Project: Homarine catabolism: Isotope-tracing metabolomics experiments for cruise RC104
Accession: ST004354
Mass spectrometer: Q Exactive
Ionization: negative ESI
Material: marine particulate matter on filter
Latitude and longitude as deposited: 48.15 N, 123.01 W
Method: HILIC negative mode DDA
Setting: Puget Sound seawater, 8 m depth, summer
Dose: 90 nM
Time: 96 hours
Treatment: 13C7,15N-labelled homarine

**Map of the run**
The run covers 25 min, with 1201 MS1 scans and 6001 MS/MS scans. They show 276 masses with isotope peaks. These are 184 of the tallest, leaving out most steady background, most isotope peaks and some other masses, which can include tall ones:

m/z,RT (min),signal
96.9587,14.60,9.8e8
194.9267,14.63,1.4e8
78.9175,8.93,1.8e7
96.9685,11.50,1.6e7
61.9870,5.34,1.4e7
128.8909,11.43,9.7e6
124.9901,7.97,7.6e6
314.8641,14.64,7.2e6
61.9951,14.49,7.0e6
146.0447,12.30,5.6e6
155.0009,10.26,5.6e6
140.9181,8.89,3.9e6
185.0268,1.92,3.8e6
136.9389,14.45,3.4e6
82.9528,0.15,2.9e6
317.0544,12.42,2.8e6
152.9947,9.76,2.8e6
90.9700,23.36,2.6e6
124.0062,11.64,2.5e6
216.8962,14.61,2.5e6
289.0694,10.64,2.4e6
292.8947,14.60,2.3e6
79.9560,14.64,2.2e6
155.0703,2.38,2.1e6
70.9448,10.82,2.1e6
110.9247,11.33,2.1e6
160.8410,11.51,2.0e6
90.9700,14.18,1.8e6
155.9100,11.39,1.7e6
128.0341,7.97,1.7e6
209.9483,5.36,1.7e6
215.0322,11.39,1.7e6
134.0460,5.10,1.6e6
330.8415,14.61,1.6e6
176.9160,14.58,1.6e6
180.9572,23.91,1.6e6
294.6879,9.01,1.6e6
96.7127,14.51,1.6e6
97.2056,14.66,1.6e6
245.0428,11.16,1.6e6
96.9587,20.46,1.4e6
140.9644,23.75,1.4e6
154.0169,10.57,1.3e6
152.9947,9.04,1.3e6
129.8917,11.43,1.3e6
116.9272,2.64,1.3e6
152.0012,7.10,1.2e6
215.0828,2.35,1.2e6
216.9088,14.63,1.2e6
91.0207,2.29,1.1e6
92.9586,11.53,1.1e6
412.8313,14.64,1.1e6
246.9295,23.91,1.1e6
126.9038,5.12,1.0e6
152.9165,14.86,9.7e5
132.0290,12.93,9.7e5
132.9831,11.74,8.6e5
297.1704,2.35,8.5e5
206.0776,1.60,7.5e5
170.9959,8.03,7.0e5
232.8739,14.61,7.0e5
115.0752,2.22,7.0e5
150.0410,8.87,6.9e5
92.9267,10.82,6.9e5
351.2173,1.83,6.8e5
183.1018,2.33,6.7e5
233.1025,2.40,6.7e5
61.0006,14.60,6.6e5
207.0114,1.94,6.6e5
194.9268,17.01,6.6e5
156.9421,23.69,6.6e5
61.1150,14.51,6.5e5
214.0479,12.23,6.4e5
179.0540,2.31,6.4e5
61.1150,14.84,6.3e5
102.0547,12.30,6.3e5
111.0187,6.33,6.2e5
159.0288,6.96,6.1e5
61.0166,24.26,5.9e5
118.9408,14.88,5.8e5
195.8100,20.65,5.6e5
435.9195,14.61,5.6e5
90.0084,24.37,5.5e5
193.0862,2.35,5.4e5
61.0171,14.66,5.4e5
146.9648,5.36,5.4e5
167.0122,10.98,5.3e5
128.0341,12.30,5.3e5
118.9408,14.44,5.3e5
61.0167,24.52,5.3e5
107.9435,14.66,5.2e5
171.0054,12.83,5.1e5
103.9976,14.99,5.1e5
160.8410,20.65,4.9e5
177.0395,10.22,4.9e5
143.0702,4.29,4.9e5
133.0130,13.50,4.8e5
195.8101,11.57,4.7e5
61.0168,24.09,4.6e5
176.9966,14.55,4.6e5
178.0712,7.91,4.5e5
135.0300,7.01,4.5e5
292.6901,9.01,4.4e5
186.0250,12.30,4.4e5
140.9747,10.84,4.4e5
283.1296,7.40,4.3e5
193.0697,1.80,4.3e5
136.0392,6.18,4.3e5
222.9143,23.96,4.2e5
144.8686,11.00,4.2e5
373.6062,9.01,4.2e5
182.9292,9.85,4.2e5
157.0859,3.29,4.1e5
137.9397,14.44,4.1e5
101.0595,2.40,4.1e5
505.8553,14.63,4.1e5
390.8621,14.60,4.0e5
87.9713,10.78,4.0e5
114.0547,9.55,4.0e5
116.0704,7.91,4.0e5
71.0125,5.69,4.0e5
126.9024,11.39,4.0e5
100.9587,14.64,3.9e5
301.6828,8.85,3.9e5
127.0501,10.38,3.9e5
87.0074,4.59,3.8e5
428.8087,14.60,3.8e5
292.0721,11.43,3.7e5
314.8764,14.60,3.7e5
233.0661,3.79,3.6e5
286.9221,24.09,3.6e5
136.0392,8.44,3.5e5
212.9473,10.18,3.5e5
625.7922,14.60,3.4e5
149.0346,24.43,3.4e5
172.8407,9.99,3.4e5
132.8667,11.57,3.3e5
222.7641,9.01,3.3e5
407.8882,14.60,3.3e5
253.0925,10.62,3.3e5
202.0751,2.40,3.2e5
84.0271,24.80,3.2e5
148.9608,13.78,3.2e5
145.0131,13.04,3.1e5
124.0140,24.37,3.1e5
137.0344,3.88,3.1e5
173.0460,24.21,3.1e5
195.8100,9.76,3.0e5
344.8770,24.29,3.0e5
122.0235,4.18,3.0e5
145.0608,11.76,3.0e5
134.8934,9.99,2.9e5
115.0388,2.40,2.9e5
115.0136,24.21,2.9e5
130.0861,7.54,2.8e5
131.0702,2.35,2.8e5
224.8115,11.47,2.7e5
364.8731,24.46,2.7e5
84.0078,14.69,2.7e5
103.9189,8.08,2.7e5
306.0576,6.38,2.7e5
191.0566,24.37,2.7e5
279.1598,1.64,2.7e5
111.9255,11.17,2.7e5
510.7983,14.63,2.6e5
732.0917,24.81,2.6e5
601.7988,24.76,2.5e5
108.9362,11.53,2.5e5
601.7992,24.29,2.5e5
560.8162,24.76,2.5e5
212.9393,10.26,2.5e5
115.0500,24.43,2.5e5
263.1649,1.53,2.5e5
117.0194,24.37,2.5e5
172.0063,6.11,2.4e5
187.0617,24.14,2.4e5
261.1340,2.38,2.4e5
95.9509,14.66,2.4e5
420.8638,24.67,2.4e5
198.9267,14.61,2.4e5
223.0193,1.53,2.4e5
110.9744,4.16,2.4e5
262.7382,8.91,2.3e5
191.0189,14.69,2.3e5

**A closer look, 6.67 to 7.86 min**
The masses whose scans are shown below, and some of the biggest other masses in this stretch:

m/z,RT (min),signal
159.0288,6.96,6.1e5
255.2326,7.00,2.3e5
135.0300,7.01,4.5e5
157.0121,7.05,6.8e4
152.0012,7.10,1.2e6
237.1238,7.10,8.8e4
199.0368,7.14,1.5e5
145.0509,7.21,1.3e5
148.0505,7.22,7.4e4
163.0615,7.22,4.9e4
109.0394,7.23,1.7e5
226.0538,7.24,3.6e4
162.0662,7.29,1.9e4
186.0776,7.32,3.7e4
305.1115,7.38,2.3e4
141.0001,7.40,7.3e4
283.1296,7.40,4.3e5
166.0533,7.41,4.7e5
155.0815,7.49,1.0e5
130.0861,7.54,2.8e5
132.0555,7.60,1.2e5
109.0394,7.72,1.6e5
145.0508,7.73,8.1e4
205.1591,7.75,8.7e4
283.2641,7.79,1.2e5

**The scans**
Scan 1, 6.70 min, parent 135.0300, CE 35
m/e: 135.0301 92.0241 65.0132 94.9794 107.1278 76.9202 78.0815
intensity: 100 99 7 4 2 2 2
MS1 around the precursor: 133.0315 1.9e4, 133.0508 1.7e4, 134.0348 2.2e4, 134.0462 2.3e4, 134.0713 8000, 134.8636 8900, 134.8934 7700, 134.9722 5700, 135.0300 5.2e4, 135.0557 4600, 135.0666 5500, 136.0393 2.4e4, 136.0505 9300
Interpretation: Ion formula probably C5H3N4O-. This scan alone may not settle the call.

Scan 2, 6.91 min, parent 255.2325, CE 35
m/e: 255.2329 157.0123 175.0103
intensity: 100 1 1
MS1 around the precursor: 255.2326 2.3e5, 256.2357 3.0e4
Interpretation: Ion formula probably C16H31O2-.

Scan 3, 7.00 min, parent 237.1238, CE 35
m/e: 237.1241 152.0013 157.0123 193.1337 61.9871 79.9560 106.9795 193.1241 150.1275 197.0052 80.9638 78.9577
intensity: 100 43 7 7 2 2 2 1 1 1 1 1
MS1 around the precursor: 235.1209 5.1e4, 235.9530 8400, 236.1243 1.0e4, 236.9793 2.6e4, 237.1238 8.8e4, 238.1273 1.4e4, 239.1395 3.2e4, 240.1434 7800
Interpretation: Ion formula probably C12H17N2O3-. This scan alone may not settle the call.

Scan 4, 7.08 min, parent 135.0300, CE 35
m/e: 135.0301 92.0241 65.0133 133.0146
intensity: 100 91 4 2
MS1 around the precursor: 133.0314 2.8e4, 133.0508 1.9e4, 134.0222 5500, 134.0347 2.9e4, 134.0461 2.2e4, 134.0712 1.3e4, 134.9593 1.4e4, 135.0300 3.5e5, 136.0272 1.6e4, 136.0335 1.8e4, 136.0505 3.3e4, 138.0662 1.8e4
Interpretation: The ion is C4H7O5-. Another ion of the same compound would help confirm this.

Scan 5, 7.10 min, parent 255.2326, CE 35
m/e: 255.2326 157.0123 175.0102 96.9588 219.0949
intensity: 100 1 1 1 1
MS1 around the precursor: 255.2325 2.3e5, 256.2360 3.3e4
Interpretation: Ion formula probably C16H31O2-.

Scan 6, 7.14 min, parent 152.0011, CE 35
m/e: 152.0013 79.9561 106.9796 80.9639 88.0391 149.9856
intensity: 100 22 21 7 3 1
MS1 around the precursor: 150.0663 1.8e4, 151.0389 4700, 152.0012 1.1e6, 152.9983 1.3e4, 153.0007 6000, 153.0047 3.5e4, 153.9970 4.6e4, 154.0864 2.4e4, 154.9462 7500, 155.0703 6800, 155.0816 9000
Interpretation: Ion formula probably C3H6NO4S-. This scan alone may not settle the call.

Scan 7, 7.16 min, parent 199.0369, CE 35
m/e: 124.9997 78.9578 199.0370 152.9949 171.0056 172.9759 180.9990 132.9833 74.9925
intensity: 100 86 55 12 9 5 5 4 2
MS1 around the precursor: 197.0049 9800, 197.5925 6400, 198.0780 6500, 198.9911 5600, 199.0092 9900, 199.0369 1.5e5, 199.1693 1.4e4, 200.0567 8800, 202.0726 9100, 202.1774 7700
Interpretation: Ion formula probably C5H12O6P-. The call may need more than this one scan.

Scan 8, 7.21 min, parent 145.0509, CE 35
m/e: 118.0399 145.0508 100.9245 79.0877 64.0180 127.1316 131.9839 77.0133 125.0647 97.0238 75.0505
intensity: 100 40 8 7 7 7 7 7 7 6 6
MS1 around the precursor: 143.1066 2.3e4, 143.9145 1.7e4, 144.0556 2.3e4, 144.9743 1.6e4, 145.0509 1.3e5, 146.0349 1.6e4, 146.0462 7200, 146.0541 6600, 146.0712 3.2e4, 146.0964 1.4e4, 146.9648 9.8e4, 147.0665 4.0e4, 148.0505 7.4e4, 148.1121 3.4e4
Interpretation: Ion formula probably C7H5N4-. This scan alone may not settle the call.

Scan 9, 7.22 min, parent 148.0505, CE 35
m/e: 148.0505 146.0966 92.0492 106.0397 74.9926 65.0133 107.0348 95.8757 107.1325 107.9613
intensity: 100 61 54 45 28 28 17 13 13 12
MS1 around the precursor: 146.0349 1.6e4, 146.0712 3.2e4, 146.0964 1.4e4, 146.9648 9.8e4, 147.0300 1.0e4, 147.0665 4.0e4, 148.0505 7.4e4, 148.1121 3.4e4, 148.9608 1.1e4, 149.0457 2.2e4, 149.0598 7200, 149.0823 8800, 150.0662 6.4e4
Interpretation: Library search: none. No formula scored well. Losses from the precursor: C2H2O to 106.0397. Fragments with one fitting formula: 107.0348 C3H7O4-.

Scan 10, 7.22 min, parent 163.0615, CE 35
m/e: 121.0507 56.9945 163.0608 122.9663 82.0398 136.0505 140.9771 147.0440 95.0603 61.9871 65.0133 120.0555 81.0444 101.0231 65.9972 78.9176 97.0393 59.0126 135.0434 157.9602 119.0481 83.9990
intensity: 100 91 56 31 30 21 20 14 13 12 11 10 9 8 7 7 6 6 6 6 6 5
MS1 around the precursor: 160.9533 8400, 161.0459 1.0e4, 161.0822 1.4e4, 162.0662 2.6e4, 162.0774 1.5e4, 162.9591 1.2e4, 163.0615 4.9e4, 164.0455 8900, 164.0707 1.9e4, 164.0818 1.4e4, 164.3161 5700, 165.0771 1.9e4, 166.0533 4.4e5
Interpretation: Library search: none. No formula scored well. Losses from the precursor: HCN to 136.0505, C2H2O to 121.0507.

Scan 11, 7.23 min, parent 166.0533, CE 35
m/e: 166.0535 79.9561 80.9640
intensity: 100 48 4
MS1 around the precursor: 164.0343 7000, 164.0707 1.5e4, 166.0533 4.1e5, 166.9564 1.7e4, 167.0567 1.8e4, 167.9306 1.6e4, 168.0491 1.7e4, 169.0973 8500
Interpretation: Likely inorganic or metal-containing ion. This scan alone may not settle the call.

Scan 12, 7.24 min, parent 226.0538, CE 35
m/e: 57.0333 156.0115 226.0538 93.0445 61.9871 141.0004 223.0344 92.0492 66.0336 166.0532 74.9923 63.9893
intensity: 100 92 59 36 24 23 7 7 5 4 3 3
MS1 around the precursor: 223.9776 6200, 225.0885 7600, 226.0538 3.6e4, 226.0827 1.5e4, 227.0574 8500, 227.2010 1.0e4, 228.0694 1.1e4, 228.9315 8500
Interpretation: Ion formula probably C10H12NO3S-. The call may need more than this one scan.

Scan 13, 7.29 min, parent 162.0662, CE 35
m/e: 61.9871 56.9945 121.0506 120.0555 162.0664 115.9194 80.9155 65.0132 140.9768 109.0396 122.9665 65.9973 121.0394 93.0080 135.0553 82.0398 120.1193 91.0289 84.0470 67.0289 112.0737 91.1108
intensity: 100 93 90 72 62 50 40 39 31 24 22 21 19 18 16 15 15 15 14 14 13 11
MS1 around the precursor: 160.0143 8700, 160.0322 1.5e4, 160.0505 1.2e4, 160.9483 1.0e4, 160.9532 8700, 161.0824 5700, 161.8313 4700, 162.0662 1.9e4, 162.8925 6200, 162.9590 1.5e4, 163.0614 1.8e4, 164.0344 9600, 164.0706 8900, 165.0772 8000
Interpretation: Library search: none. No formula scored well. Losses from the precursor: HCN to 135.0553, C2H2O to 120.0555.

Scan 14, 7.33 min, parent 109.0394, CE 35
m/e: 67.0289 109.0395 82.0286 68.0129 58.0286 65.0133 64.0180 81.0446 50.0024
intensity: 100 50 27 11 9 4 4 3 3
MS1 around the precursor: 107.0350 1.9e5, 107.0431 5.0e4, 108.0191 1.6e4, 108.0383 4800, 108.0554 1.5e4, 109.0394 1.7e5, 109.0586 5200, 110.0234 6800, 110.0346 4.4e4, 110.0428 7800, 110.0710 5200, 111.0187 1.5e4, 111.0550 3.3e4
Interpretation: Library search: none. No formula scored well. Losses from the precursor: HCN to 82.0286, C2H2O to 67.0289.

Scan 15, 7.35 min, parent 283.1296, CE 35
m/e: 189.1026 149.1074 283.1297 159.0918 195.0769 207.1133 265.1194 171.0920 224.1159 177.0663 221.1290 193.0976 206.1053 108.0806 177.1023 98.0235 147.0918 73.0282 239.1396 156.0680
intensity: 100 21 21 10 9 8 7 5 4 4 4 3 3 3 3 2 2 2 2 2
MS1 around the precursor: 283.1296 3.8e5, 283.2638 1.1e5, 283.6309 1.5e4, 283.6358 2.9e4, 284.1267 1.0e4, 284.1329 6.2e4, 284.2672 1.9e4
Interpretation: Ion formula probably C13H19N2O5-. Another ion of the same compound would help confirm this.
Assigned peaks: 189.1026 C11H13N2O- loss of C2H6O4; 195.0769 C9H11N2O3- loss of C4H8O2; 207.1133 C11H15N2O2- loss of C2H4O3; 265.1194 C13H17N2O4- loss of H2O; 283.1297 C13H19N2O5- precursor

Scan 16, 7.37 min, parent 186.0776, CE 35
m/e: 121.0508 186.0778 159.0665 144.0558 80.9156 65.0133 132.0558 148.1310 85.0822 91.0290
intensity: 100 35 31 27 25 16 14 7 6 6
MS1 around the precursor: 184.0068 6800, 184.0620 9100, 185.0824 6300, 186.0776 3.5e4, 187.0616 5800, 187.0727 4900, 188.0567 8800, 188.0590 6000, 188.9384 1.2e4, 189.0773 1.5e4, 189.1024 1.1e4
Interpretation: The ion is C9H8N5-. This scan alone may not settle the call.

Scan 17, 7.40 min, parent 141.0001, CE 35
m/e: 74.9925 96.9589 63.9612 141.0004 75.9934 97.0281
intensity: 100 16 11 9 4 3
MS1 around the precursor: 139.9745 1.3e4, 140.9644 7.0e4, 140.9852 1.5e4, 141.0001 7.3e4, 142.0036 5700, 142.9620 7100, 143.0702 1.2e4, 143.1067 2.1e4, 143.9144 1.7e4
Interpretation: Likely inorganic or metal-containing ion. This scan alone may not settle the call. The spectrum may be mixed.

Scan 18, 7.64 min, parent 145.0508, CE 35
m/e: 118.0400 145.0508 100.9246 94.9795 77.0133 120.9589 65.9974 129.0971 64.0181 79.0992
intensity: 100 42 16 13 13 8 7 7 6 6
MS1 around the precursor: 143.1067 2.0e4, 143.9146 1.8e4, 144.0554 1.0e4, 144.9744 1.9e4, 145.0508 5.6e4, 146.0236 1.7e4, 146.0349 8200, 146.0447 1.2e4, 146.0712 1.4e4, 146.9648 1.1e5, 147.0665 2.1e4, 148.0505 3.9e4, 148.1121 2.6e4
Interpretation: The ion is C7H5N4-. This scan alone may not settle the call.

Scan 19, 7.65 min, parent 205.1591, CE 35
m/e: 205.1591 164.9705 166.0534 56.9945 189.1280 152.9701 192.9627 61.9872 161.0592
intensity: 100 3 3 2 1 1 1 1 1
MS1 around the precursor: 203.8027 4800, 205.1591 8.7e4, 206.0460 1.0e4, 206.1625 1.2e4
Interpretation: Ion formula probably C14H21O-. This scan alone may not settle the call.

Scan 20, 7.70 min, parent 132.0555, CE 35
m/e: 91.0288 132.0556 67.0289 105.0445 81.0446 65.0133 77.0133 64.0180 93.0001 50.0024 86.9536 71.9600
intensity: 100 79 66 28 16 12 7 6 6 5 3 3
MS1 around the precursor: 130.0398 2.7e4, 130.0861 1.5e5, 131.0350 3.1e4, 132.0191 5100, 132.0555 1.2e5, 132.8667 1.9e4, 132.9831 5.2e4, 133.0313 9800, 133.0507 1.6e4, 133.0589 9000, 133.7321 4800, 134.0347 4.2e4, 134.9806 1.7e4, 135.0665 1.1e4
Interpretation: Ion formula probably C7H6N3-. The call may need more than this one scan.

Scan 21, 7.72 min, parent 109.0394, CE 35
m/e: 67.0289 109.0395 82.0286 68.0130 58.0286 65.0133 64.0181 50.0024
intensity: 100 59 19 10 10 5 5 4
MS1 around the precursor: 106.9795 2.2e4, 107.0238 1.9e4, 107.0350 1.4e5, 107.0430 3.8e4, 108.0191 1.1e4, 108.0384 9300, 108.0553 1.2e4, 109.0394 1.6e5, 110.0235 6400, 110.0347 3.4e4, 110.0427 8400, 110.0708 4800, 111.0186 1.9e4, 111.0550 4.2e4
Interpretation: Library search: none. No formula scored well. Losses from the precursor: HCN to 82.0286, C2H2O to 67.0289.

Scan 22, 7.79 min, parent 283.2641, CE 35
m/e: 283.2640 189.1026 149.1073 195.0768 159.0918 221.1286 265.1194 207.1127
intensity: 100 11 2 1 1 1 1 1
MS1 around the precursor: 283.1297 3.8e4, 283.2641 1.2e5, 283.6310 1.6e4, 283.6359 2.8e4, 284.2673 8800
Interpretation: The ion is C18H35O2-.

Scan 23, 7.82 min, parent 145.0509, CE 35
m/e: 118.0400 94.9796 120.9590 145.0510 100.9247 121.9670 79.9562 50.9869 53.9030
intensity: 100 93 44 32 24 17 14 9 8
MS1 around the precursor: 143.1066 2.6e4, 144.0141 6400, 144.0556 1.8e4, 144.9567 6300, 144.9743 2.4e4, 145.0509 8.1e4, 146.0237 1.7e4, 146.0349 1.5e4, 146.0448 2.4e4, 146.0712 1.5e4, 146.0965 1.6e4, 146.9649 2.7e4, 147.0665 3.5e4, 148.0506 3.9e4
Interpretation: The ion is C7H5N4-. This scan alone may not settle the call.

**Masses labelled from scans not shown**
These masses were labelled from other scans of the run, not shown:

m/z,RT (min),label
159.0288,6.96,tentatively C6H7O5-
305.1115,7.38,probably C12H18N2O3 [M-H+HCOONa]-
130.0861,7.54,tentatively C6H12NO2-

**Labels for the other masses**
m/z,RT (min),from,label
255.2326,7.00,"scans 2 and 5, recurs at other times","tentatively C16H31O2- (perhaps background, or a peak's tail)"
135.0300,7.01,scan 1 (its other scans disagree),tentatively C5H3N4O-
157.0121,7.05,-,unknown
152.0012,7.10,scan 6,tentatively C3H6NO4S-
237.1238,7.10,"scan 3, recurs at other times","tentatively C12H17N2O3- (perhaps background, or a peak's tail)"
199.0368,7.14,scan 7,tentatively C5H12O6P-
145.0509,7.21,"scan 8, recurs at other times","tentatively C7H5N4- (perhaps background, or a peak's tail)"
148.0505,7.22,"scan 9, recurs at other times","unknown (perhaps background, or a peak's tail)"
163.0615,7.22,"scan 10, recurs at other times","unknown (perhaps background, or a peak's tail)"
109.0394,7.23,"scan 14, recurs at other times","unknown (perhaps background, or a peak's tail)"
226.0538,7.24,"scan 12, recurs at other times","tentatively C10H12NO3S- (perhaps background, or a peak's tail)"
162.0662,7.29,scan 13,unknown
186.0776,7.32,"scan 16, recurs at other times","probably C9H8N5- (perhaps background, or a peak's tail)"
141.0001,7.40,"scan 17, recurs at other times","probably an inorganic or metal-containing ion (perhaps background, or a peak's tail)"
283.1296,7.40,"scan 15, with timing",probably [M+HCOO]- of the molecule that gives 305.1115 (C12H18N2O3)
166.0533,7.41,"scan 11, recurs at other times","probably an inorganic or metal-containing ion (perhaps background, or a peak's tail)"
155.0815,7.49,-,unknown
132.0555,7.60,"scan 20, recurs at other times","tentatively C7H6N3- (perhaps background, or a peak's tail)"
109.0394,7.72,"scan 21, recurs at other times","unknown (perhaps background, or a peak's tail)"
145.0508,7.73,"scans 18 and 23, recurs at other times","probably C7H5N4- (perhaps background, or a peak's tail)"
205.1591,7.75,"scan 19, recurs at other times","tentatively C14H21O- (perhaps background, or a peak's tail)"
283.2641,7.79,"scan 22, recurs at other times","probably C18H35O2- (perhaps background, or a peak's tail)"

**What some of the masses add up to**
- At 7.38 min, 2 masses probably come from one molecule, C12H18N2O3: 305.1115 [M-H+HCOONa]- and 283.1296 [M+HCOO]-.